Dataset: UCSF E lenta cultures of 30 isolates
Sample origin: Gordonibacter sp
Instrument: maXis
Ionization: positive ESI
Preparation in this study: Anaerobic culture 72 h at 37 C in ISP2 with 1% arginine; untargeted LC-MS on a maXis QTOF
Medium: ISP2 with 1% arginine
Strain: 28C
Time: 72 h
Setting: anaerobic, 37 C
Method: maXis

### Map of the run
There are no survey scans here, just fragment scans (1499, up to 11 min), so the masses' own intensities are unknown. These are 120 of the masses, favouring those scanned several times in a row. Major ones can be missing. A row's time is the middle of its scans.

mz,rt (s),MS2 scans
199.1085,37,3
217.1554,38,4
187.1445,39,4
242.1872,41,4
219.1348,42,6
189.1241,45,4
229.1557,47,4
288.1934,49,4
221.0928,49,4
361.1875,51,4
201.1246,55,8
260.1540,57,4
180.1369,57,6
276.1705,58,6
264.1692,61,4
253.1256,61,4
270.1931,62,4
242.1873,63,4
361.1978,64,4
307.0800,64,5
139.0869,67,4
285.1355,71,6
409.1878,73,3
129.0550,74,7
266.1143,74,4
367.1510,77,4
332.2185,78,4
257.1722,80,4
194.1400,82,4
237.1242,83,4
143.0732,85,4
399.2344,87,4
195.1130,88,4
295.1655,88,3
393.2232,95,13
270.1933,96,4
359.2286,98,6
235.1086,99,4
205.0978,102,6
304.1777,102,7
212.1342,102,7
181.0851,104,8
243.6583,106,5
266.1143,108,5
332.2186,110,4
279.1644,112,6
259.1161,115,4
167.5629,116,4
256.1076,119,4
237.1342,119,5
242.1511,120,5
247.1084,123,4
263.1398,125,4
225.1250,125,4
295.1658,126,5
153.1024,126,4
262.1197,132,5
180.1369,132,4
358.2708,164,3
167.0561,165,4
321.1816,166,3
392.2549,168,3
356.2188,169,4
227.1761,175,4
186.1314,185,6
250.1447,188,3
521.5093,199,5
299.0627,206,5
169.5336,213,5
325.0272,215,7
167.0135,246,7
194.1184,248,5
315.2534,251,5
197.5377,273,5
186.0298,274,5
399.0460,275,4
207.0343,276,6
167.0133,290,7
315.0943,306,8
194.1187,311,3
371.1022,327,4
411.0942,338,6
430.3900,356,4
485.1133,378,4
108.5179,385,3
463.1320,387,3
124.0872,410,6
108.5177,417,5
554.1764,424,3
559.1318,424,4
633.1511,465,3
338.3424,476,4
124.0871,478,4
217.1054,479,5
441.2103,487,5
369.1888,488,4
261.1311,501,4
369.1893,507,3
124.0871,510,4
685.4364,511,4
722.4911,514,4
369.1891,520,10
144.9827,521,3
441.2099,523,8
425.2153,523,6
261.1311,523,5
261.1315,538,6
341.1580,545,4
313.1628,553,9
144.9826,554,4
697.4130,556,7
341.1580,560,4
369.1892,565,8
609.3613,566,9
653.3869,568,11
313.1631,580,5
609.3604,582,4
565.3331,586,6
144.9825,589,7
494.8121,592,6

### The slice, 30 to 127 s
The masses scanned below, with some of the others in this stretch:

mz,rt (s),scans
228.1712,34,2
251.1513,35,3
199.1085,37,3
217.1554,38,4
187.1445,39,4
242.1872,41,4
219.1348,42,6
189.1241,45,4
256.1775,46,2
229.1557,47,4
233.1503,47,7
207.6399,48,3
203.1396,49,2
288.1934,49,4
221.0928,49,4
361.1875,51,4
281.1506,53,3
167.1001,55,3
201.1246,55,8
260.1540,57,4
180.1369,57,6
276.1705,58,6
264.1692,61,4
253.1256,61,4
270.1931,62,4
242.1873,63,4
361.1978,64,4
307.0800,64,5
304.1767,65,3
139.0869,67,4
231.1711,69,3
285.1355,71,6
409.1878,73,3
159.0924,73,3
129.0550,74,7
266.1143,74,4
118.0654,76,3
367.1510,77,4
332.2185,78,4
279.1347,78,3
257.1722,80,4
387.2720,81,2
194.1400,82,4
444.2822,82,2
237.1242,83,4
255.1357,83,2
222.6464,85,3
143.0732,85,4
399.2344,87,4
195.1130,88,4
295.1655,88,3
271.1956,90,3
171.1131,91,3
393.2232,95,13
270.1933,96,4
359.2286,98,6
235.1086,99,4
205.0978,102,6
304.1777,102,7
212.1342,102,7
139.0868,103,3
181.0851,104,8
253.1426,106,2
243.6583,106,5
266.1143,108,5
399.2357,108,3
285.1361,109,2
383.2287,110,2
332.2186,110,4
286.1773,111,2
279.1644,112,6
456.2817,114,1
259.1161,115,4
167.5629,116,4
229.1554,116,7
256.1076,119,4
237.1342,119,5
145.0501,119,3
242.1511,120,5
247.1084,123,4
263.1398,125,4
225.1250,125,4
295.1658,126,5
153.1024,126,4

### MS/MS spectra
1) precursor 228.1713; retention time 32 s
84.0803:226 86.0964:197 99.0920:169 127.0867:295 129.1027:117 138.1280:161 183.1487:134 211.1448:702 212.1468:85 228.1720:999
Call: C11H22N3O2+; most likely C11H21N3O2 as [M+H]+. No structure assigned.
Chance of each structure for C11H21N3O2 [M+H]+: CC(C)CC1NC(=O)C(CCCN)NC1=O (in silico) (6%); 3-(4-aminobutyl)-6-propan-2-ylpiperazine-2,5-dione, CC(C)C1NC(=O)C(CCCCN)NC1=O (in silico) (4%); something else (90%)
Annotated peaks: 84.0803: C5H10N+; 86.0964: C5H12N+; 99.0920: C5H11N2+; 127.0867: C6H11N2O+; 129.1027: C6H13N2O+ (C5H9NO lost); 138.1280: C9H16N+ (C2H6N2O2 lost); 183.1487: C10H19N2O+ (CH3NO lost); 211.1448: C11H19N2O2+ (NH3 lost); 228.1720: C11H22N3O2+ (precursor)

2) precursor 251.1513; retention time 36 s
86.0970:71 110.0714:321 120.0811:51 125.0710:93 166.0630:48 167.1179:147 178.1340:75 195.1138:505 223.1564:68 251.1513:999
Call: C12H19N4O2+; most likely C12H18N4O2 as [M+H]+. No structure assigned. Likely class: Carboxylic acids and derivatives.
Chance of each structure for C12H18N4O2 [M+H]+: Cyclo(histidyl-leucyl), CC(C)CC1NC(=O)C(Cc2cnc[nH]2)NC1=O (37%); something else (63%)
Annotated peaks: 86.0970: C5H12N+; 110.0714: C5H8N3+; 120.0811: C8H10N+; 125.0710: C6H9N2O+; 167.1179: C9H15N2O+ (C3H4N2O lost); 178.1340: C10H16N3+ (C2H3NO2 lost); 195.1138: C10H15N2O2+ (C2H4N2 lost); 223.1564: C11H19N4O+ (CO lost); 251.1513: C12H19N4O2+ (precursor)

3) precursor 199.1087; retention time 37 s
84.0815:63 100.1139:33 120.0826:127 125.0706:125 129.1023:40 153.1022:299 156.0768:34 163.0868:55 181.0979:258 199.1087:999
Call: Ion formula C9H15N2O3+; adduct and structure open.
Annotated peaks: 84.0815: C5H10N+; 125.0706: C6H9N2O+ (C3H6O2 lost); 129.1023: C6H13N2O+ (C3H2O2 lost); 153.1022: C8H13N2O+ (CH2O2 lost); 163.0868: C9H11N2O+ (2 H2O lost); 181.0979: C9H13N2O2+ (H2O lost); 199.1087: C9H15N2O3+ (precursor)

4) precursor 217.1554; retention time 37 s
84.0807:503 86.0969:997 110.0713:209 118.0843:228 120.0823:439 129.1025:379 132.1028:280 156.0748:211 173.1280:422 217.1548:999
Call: Ion formula C10H21N2O3+; adduct and structure open. Likely class: Carboxylic acids and derivatives.
Annotated peaks: 84.0807: C5H10N+; 86.0969: C5H12N+; 129.1025: C6H13N2O+ (C4H8O2 lost); 132.1028: C6H14NO2+ (C4H7NO lost); 173.1280: C8H17N2O2+ (C2H4O lost); 217.1548: C10H21N2O3+ (precursor)

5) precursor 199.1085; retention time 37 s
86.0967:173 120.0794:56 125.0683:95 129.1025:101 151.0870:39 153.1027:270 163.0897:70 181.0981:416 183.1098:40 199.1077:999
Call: Ion formula C9H15N2O3+; adduct and structure open.
Annotated peaks: 86.0967: C5H12N+; 129.1025: C6H13N2O+ (C3H2O2 lost); 151.0870: C8H11N2O+ (CH4O2 lost); 153.1027: C8H13N2O+ (CH2O2 lost); 181.0981: C9H13N2O2+ (H2O lost); 199.1077: C9H15N2O3+ (precursor)

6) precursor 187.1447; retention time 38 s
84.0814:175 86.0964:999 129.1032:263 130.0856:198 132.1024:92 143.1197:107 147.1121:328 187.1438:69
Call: Ion formula C9H19N2O2+; adduct and structure open.
Annotated peaks: 84.0814: C5H10N+; 86.0964: C5H12N+; 129.1032: C6H13N2O+ (C3H6O lost); 130.0856: C6H12NO2+ (C3H7N lost); 132.1024: C6H14NO2+ (C3H5N lost); 147.1121: C6H15N2O2+ (C3H4 lost); 187.1438: C9H19N2O2+ (precursor)

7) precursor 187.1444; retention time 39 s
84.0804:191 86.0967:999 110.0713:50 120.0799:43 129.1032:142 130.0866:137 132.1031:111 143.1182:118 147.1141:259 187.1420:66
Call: Ion formula C9H19N2O2+; adduct and structure open.
Annotated peaks: 84.0804: C5H10N+; 86.0967: C5H12N+; 129.1032: C6H13N2O+ (C3H6O lost); 130.0866: C6H12NO2+ (C3H7N lost); 132.1031: C6H14NO2+ (C3H5N lost); 143.1182: C7H15N2O+ (C2H4O lost); 147.1141: C6H15N2O2+ (C3H4 lost)

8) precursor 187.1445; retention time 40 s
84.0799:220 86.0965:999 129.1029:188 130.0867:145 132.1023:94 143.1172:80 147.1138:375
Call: Ion formula C9H19N2O2+; adduct and structure open.
Annotated peaks: 84.0799: C5H10N+; 86.0965: C5H12N+; 129.1029: C6H13N2O+ (C3H6O lost); 130.0867: C6H12NO2+ (C3H7N lost); 132.1023: C6H14NO2+ (C3H5N lost); 143.1172: C7H15N2O+ (C2H4O lost); 147.1138: C6H15N2O2+ (C3H4 lost)

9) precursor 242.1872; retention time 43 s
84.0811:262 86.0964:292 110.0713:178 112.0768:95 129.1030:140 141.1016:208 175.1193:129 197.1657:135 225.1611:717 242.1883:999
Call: Ion formula C12H24N3O2+; adduct and structure open.
Chance of each structure for C12H25N3O3 [M+H-H2O]+: H-Lys-Leu-OH, CC(C)CC(NC(=O)C(N)CCCCN)C(=O)O (20%); something else (80%)
Annotated peaks: 84.0811: C5H10N+; 86.0964: C5H12N+; 110.0713: C5H8N3+; 112.0768: C6H10NO+; 129.1030: C6H13N2O+; 141.1016: C7H13N2O+; 197.1657: C11H21N2O+ (CH3NO lost); 225.1611: C12H21N2O2+ (NH3 lost); 242.1883: C12H24N3O2+ (precursor)

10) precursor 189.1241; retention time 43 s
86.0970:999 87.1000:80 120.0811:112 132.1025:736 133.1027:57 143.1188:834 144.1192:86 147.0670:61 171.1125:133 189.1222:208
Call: C8H17N2O3+; most likely C8H16N2O3 as [M+H]+. No structure assigned.
Chance of each structure for C8H16N2O3 [M+H]+: Gly-Ile, CCC(C)C(NC(=O)CN)C(=O)O (17%); something else (83%)
Annotated peaks: 86.0970: C5H12N+; 132.1025: C6H14NO2+ (C2H3NO lost); 143.1188: C7H15N2O+ (CH2O2 lost); 171.1125: C8H15N2O2+ (H2O lost); 189.1222: C8H17N2O3+ (precursor)

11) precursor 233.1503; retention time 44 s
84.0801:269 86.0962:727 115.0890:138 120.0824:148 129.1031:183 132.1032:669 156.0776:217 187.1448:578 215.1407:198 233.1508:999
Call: C10H21N2O4+; most likely C10H20N2O4 as [M+H]+. No structure assigned.
Chance of each structure for C10H20N2O4 [M+H]+: Threonylleucine, CC(C)CC(NC(=O)C(N)C(C)O)C(=O)O (6%); Thr-Ile, CCC(C)C(NC(=O)C(N)C(C)O)C(=O)O (4%); something else (90%)
Annotated peaks: 84.0801: C5H10N+; 86.0962: C5H12N+; 129.1031: C6H13N2O+; 132.1032: C6H14NO2+; 187.1448: C9H19N2O2+ (CH2O2 lost); 215.1407: C10H19N2O3+ (H2O lost); 233.1508: C10H21N2O4+ (precursor)

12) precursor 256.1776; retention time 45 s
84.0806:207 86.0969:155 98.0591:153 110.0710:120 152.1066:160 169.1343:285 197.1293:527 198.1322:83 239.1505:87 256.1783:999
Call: C11H22N5O2+; most likely C11H21N5O2 as [M+H]+. No structure assigned.
Chance of each structure for C11H21N5O2 [M+H]+: CC(C)C1NC(=O)C(CCCNC(=N)N)NC1=O (in silico) (11%); something else (89%)
Annotated peaks: 84.0806: C5H10N+; 86.0969: C5H12N+; 110.0710: C5H8N3+; 152.1066: C9H14NO+; 169.1343: C9H17N2O+ (C2H5N3O lost); 197.1293: C10H17N2O2+ (CH5N3 lost); 239.1505: C11H19N4O2+ (NH3 lost); 256.1783: C11H22N5O2+ (precursor)

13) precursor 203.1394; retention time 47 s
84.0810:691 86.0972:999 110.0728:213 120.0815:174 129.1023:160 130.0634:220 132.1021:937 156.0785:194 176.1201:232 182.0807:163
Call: C9H19N2O3+; most likely C9H18N2O3 as [M+H]+. No structure assigned.
Chance of each structure for C9H18N2O3 [M+H]+: Ala-Ile, CCC(C)C(NC(=O)C(C)N)C(=O)O (41%); Ala-Leu, CC(C)CC(NC(=O)C(C)N)C(=O)O (22%); H-Beta-Ala-Leu-OH, CC(C)CC(NC(=O)CCN)C(=O)O (3%); something else (34%)
Annotated peaks: 84.0810: C5H10N+; 86.0972: C5H12N+; 120.0815: C8H10N+; 129.1023: C6H13N2O+ (C3H6O2 lost); 132.1021: C6H14NO2+ (C3H5NO lost)

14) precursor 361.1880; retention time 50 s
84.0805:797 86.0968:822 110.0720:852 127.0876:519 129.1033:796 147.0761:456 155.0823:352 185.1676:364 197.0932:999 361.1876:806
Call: Fragments with one fitting formula: 147.0761 C5H11N2O3+, 129.1033 C6H13N2O+, 127.0876 C6H11N2O+, 86.0968 C5H12N+, 84.0805 C5H10N+.

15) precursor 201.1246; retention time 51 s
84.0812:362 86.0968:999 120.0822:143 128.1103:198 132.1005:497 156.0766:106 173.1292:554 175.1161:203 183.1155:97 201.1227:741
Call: Ion formula probably C9H17N2O3+.
Annotated peaks: 84.0812: C5H10N+; 86.0968: C5H12N+; 173.1292: C8H17N2O2+ (CO lost); 201.1227: C9H17N2O3+ (precursor)

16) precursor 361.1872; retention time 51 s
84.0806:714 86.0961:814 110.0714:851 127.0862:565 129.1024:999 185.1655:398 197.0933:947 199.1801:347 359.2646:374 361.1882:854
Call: Fragments with one fitting formula: 86.0961 C5H12N+, 84.0806 C5H10N+. Candidate ion formulas, none certain: C18H25N4O4+, score 0.12.

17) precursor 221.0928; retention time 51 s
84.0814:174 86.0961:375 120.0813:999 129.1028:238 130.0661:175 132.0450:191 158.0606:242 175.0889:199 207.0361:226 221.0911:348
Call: C11H13N2O3+; most likely C11H12N2O3 as [M+H]+. No structure assigned.
Annotated peaks: 84.0814: C5H10N+; 120.0813: C8H10N+; 130.0661: C9H8N+ (C2H5NO3 lost); 132.0450: C8H6NO+ (C3H7NO2 lost); 158.0606: C10H8NO+ (CH5NO2 lost); 221.0911: C11H13N2O3+ (precursor)

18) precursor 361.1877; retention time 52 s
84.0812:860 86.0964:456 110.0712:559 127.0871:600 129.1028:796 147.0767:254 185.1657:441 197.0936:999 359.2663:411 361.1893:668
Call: Fragments with one fitting formula: 147.0767 C5H11N2O3+, 129.1028 C6H13N2O+, 127.0871 C6H11N2O+, 110.0712 C5H8N3+, 86.0964 C5H12N+, 84.0812 C5H10N+. Candidate ion formulas, none certain: C18H25N4O4+, score 0.18.

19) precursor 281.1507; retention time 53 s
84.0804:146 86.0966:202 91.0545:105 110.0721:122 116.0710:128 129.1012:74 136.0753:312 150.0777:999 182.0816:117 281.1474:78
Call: Ion formula probably C14H21N2O4+.
Chance of each structure for C14H20N2O4 [M+H]+: Val-Tyr, CC(C)C(N)C(=O)NC(Cc1ccc(O)cc1)C(=O)O (8%); Tyrosyl-Valine, CC(C)C(NC(=O)C(N)Cc1ccc(O)cc1)C(=O)O (3%); something else (89%)
Annotated peaks: 84.0804: C5H10N+; 86.0966: C5H12N+; 91.0545: C7H7+; 116.0710: C5H10NO2+; 136.0753: C8H10NO+; 182.0816: C9H12NO3+ (C5H9NO lost); 281.1474: C14H21N2O4+ (precursor)

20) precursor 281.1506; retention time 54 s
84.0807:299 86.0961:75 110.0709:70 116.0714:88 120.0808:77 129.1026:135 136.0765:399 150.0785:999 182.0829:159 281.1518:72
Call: Ion formula probably C14H21N2O4+.
Chance of each structure for C14H20N2O4 [M+H]+: Val-Tyr, CC(C)C(N)C(=O)NC(Cc1ccc(O)cc1)C(=O)O (8%); Tyrosyl-Valine, CC(C)C(NC(=O)C(N)Cc1ccc(O)cc1)C(=O)O (3%); something else (89%)
Annotated peaks: 84.0807: C5H10N+; 86.0961: C5H12N+; 116.0714: C5H10NO2+; 120.0808: C8H10N+; 129.1026: C6H13N2O+; 136.0765: C8H10NO+; 150.0785: C8H10N2O+•; 281.1518: C14H21N2O4+ (precursor)

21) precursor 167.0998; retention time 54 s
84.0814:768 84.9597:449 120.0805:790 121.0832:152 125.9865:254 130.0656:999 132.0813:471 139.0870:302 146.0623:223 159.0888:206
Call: Unassigned.

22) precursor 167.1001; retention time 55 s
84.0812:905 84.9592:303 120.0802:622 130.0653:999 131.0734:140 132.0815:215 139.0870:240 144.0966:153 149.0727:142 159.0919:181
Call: No annotation.

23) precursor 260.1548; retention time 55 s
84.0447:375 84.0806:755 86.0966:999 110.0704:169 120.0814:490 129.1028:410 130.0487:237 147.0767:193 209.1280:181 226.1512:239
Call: Fragments with one fitting formula: 129.1028 C6H13N2O+.

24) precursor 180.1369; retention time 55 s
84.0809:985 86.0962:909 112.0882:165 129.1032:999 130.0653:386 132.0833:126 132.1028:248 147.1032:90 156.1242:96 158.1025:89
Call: Fragments with one fitting formula: 132.1028 C6H14NO2+, 86.0962 C5H12N+, 84.0809 C5H10N+.

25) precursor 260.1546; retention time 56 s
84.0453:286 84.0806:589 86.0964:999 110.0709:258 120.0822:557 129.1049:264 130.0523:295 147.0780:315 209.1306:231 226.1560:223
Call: Fragments with one fitting formula: 110.0709 C5H8N3+, 84.0453 C4H6NO+.

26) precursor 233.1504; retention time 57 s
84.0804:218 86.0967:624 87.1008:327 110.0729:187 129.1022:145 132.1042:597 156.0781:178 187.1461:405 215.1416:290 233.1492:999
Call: Ion formula C10H21N2O4+; adduct and structure open. This scan alone may not settle the call.

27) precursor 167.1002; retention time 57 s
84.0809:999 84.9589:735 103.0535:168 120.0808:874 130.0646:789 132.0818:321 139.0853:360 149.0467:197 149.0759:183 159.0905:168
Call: No annotation.

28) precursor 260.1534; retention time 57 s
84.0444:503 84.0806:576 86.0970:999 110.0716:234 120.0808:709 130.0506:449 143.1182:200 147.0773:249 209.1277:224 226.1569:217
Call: Fragments with one fitting formula: 86.0970 C5H12N+, 84.0806 C5H10N+, 84.0444 C4H6NO+.

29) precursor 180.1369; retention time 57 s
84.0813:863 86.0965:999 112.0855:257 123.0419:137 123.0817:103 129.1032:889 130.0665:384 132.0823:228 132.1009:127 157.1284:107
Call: Fragments with one fitting formula: 86.0965 C5H12N+, 84.0813 C5H10N+.

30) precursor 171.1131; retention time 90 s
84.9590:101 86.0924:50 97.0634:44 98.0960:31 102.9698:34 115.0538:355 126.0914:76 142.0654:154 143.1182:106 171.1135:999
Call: C8H15N2O2+; most likely C8H14N2O2 as [M+H]+. No structure assigned.

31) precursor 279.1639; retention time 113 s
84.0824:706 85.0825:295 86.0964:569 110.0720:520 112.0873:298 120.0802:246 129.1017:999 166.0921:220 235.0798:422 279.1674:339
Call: Fragments with one fitting formula: 120.0802 C8H10N+, 86.0964 C5H12N+.

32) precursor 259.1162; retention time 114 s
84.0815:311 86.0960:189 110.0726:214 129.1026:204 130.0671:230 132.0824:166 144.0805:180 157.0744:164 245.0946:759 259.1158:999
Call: Fragments with one fitting formula: 86.0960 C5H12N+, 84.0815 C5H10N+.

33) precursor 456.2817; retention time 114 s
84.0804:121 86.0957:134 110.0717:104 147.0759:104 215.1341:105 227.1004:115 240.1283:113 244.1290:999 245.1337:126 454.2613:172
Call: C21H38N5O6+; most likely C21H37N5O6 as [M+H]+. No structure assigned. This scan alone may not settle the call.
Annotated peaks: 84.0804: C5H10N+; 86.0957: C5H12N+; 110.0717: C5H8N3+; 147.0759: C5H11N2O3+; 227.1004: C5H15N4O6+; 244.1290: C10H18N3O4+

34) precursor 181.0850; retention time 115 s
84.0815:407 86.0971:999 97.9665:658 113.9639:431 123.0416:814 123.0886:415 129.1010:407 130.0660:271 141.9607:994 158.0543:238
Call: Not annotated.

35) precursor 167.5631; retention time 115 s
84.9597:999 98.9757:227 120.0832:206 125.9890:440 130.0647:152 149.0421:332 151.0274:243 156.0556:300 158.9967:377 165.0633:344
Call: Not annotated.

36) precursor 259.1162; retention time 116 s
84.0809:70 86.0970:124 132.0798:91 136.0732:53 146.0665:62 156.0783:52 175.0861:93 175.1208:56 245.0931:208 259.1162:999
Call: Fragments with one fitting formula: 86.0970 C5H12N+, 84.0809 C5H10N+.

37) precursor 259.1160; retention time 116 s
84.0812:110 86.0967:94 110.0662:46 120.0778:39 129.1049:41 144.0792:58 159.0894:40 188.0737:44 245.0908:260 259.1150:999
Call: Fragments with one fitting formula: 86.0967 C5H12N+, 84.0812 C5H10N+.

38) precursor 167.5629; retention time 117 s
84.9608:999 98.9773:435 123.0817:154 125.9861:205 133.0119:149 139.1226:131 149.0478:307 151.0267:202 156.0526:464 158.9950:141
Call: Not annotated.

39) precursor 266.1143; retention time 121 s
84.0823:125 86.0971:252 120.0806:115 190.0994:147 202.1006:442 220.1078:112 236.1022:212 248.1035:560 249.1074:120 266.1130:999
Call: C12H16N3O4+; most likely C12H15N3O4 as [M+H]+. No structure assigned.
Annotated peaks: 86.0971: C5H12N+; 120.0806: C8H10N+; 220.1078: C11H14N3O2+ (CH2O2 lost); 236.1022: C11H14N3O3+ (CH2O lost); 248.1035: C12H14N3O3+ (H2O lost); 266.1130: C12H16N3O4+ (precursor)

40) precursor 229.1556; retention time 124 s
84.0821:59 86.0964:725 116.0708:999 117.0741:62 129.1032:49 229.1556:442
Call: [M+H]+ of C11H20N2O3; a weak lead is H-Ile-Pro-OH, CCC(C)C(N)C(=O)N1CCCC1C(=O)O or something close to it. Likely class: Carboxylic acids and derivatives.
Chance of each structure for C11H20N2O3 [M+H]+: H-Ile-Pro-OH, CCC(C)C(N)C(=O)N1CCCC1C(=O)O (18%); Leucylproline, CC(C)CC(N)C(=O)N1CCCC1C(=O)O (14%); something else (68%)
Annotated peaks: 86.0964: C5H12N+; 116.0708: C5H10NO2+; 129.1032: C6H13N2O+; 229.1556: C11H21N2O3+ (precursor)

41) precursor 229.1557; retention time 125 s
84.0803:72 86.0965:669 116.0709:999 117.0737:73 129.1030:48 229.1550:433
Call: [M+H]+ of C11H20N2O3; a weak lead is H-Ile-Pro-OH, CCC(C)C(N)C(=O)N1CCCC1C(=O)O or something close to it.
Chance of each structure for C11H20N2O3 [M+H]+: H-Ile-Pro-OH, CCC(C)C(N)C(=O)N1CCCC1C(=O)O (18%); Leucylproline, CC(C)CC(N)C(=O)N1CCCC1C(=O)O (14%); something else (68%)
Annotated peaks: 84.0803: C5H10N+; 86.0965: C5H12N+; 116.0709: C5H10NO2+; 129.1030: C6H13N2O+; 229.1550: C11H21N2O3+ (precursor)

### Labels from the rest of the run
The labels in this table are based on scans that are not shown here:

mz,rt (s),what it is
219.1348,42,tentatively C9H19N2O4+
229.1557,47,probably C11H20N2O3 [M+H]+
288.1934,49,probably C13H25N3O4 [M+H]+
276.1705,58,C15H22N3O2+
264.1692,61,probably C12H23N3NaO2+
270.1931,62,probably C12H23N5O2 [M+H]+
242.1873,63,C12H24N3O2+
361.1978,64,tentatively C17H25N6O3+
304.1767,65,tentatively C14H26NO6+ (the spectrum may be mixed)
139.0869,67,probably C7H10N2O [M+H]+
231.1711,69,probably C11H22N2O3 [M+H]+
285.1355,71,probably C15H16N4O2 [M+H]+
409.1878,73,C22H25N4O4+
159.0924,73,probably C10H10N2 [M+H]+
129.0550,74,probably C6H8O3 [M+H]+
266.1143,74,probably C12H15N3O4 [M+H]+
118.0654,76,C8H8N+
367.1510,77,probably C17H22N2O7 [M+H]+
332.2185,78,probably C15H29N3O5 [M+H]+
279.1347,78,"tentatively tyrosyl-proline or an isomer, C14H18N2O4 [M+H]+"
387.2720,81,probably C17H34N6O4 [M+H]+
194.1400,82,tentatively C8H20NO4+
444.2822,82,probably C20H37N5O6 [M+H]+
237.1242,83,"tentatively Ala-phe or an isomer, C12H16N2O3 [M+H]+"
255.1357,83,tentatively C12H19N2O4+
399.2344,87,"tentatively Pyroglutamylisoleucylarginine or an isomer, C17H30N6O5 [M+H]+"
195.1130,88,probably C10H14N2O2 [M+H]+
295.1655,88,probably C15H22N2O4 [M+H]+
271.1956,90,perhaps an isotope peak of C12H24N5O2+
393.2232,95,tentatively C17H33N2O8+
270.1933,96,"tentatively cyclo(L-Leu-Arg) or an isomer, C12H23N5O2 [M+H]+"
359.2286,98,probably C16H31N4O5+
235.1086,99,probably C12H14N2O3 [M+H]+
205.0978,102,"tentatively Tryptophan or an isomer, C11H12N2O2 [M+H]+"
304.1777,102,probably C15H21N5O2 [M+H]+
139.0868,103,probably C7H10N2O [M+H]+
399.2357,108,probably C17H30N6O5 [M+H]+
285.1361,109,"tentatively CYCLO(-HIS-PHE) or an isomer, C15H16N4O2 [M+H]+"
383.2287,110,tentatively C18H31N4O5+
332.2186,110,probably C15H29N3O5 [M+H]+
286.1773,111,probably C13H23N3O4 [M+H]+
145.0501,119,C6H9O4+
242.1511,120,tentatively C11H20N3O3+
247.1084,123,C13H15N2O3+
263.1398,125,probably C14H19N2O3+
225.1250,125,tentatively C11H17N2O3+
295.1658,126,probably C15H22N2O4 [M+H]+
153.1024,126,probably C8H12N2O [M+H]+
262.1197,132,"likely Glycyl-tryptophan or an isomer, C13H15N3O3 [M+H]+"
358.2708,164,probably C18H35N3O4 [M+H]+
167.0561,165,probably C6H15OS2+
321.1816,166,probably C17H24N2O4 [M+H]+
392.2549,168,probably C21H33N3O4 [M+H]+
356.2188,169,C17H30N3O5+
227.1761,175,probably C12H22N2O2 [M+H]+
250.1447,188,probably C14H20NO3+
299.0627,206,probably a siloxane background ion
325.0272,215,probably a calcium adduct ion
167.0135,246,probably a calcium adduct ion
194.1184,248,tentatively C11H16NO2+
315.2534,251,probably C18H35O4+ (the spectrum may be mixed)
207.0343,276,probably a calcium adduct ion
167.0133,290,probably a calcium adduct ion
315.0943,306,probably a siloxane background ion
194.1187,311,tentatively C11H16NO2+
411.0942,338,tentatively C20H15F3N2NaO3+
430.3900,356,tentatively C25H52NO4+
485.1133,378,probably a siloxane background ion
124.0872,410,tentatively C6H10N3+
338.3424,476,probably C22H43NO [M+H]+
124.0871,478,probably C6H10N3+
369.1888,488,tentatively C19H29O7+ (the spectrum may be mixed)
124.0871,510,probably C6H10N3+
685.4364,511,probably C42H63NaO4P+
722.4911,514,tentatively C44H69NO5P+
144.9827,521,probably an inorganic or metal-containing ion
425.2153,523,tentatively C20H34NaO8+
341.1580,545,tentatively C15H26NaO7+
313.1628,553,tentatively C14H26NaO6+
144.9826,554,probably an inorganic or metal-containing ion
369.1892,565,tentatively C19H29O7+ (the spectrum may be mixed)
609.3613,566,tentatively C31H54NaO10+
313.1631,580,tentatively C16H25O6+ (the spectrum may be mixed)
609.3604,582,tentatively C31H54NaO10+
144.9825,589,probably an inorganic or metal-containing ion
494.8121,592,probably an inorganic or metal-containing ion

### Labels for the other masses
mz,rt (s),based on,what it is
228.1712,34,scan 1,probably C11H21N3O2 [M+H]+
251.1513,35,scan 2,probably C12H18N4O2 [M+H]+
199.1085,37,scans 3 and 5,C9H15N2O3+
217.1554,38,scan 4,C10H21N2O3+
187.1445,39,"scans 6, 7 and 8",C9H19N2O2+
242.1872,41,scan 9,C12H24N3O2+
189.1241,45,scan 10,probably C8H16N2O3 [M+H]+
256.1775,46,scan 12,probably C11H21N5O2 [M+H]+
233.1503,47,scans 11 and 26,probably C10H20N2O4 [M+H]+
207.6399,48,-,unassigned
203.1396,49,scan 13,probably C9H18N2O3 [M+H]+
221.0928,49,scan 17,probably C11H12N2O3 [M+H]+
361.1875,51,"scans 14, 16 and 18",unassigned
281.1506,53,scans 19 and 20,tentatively C14H21N2O4+
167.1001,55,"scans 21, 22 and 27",unassigned
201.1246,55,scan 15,tentatively C9H17N2O3+
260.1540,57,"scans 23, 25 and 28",unassigned
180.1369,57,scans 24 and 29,unassigned
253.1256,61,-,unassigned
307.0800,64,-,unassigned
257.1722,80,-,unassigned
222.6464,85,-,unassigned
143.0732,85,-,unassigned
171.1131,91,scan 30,probably C8H14N2O2 [M+H]+
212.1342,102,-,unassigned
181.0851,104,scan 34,unassigned
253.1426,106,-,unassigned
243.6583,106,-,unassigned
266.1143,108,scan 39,probably C12H15N3O4 [M+H]+
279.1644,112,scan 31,unassigned
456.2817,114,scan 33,probably C21H37N5O6 [M+H]+
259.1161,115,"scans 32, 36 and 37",unassigned
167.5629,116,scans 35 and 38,unassigned
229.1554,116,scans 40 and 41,"tentatively H-Ile-Pro-OH or an isomer, C11H20N2O3 [M+H]+"
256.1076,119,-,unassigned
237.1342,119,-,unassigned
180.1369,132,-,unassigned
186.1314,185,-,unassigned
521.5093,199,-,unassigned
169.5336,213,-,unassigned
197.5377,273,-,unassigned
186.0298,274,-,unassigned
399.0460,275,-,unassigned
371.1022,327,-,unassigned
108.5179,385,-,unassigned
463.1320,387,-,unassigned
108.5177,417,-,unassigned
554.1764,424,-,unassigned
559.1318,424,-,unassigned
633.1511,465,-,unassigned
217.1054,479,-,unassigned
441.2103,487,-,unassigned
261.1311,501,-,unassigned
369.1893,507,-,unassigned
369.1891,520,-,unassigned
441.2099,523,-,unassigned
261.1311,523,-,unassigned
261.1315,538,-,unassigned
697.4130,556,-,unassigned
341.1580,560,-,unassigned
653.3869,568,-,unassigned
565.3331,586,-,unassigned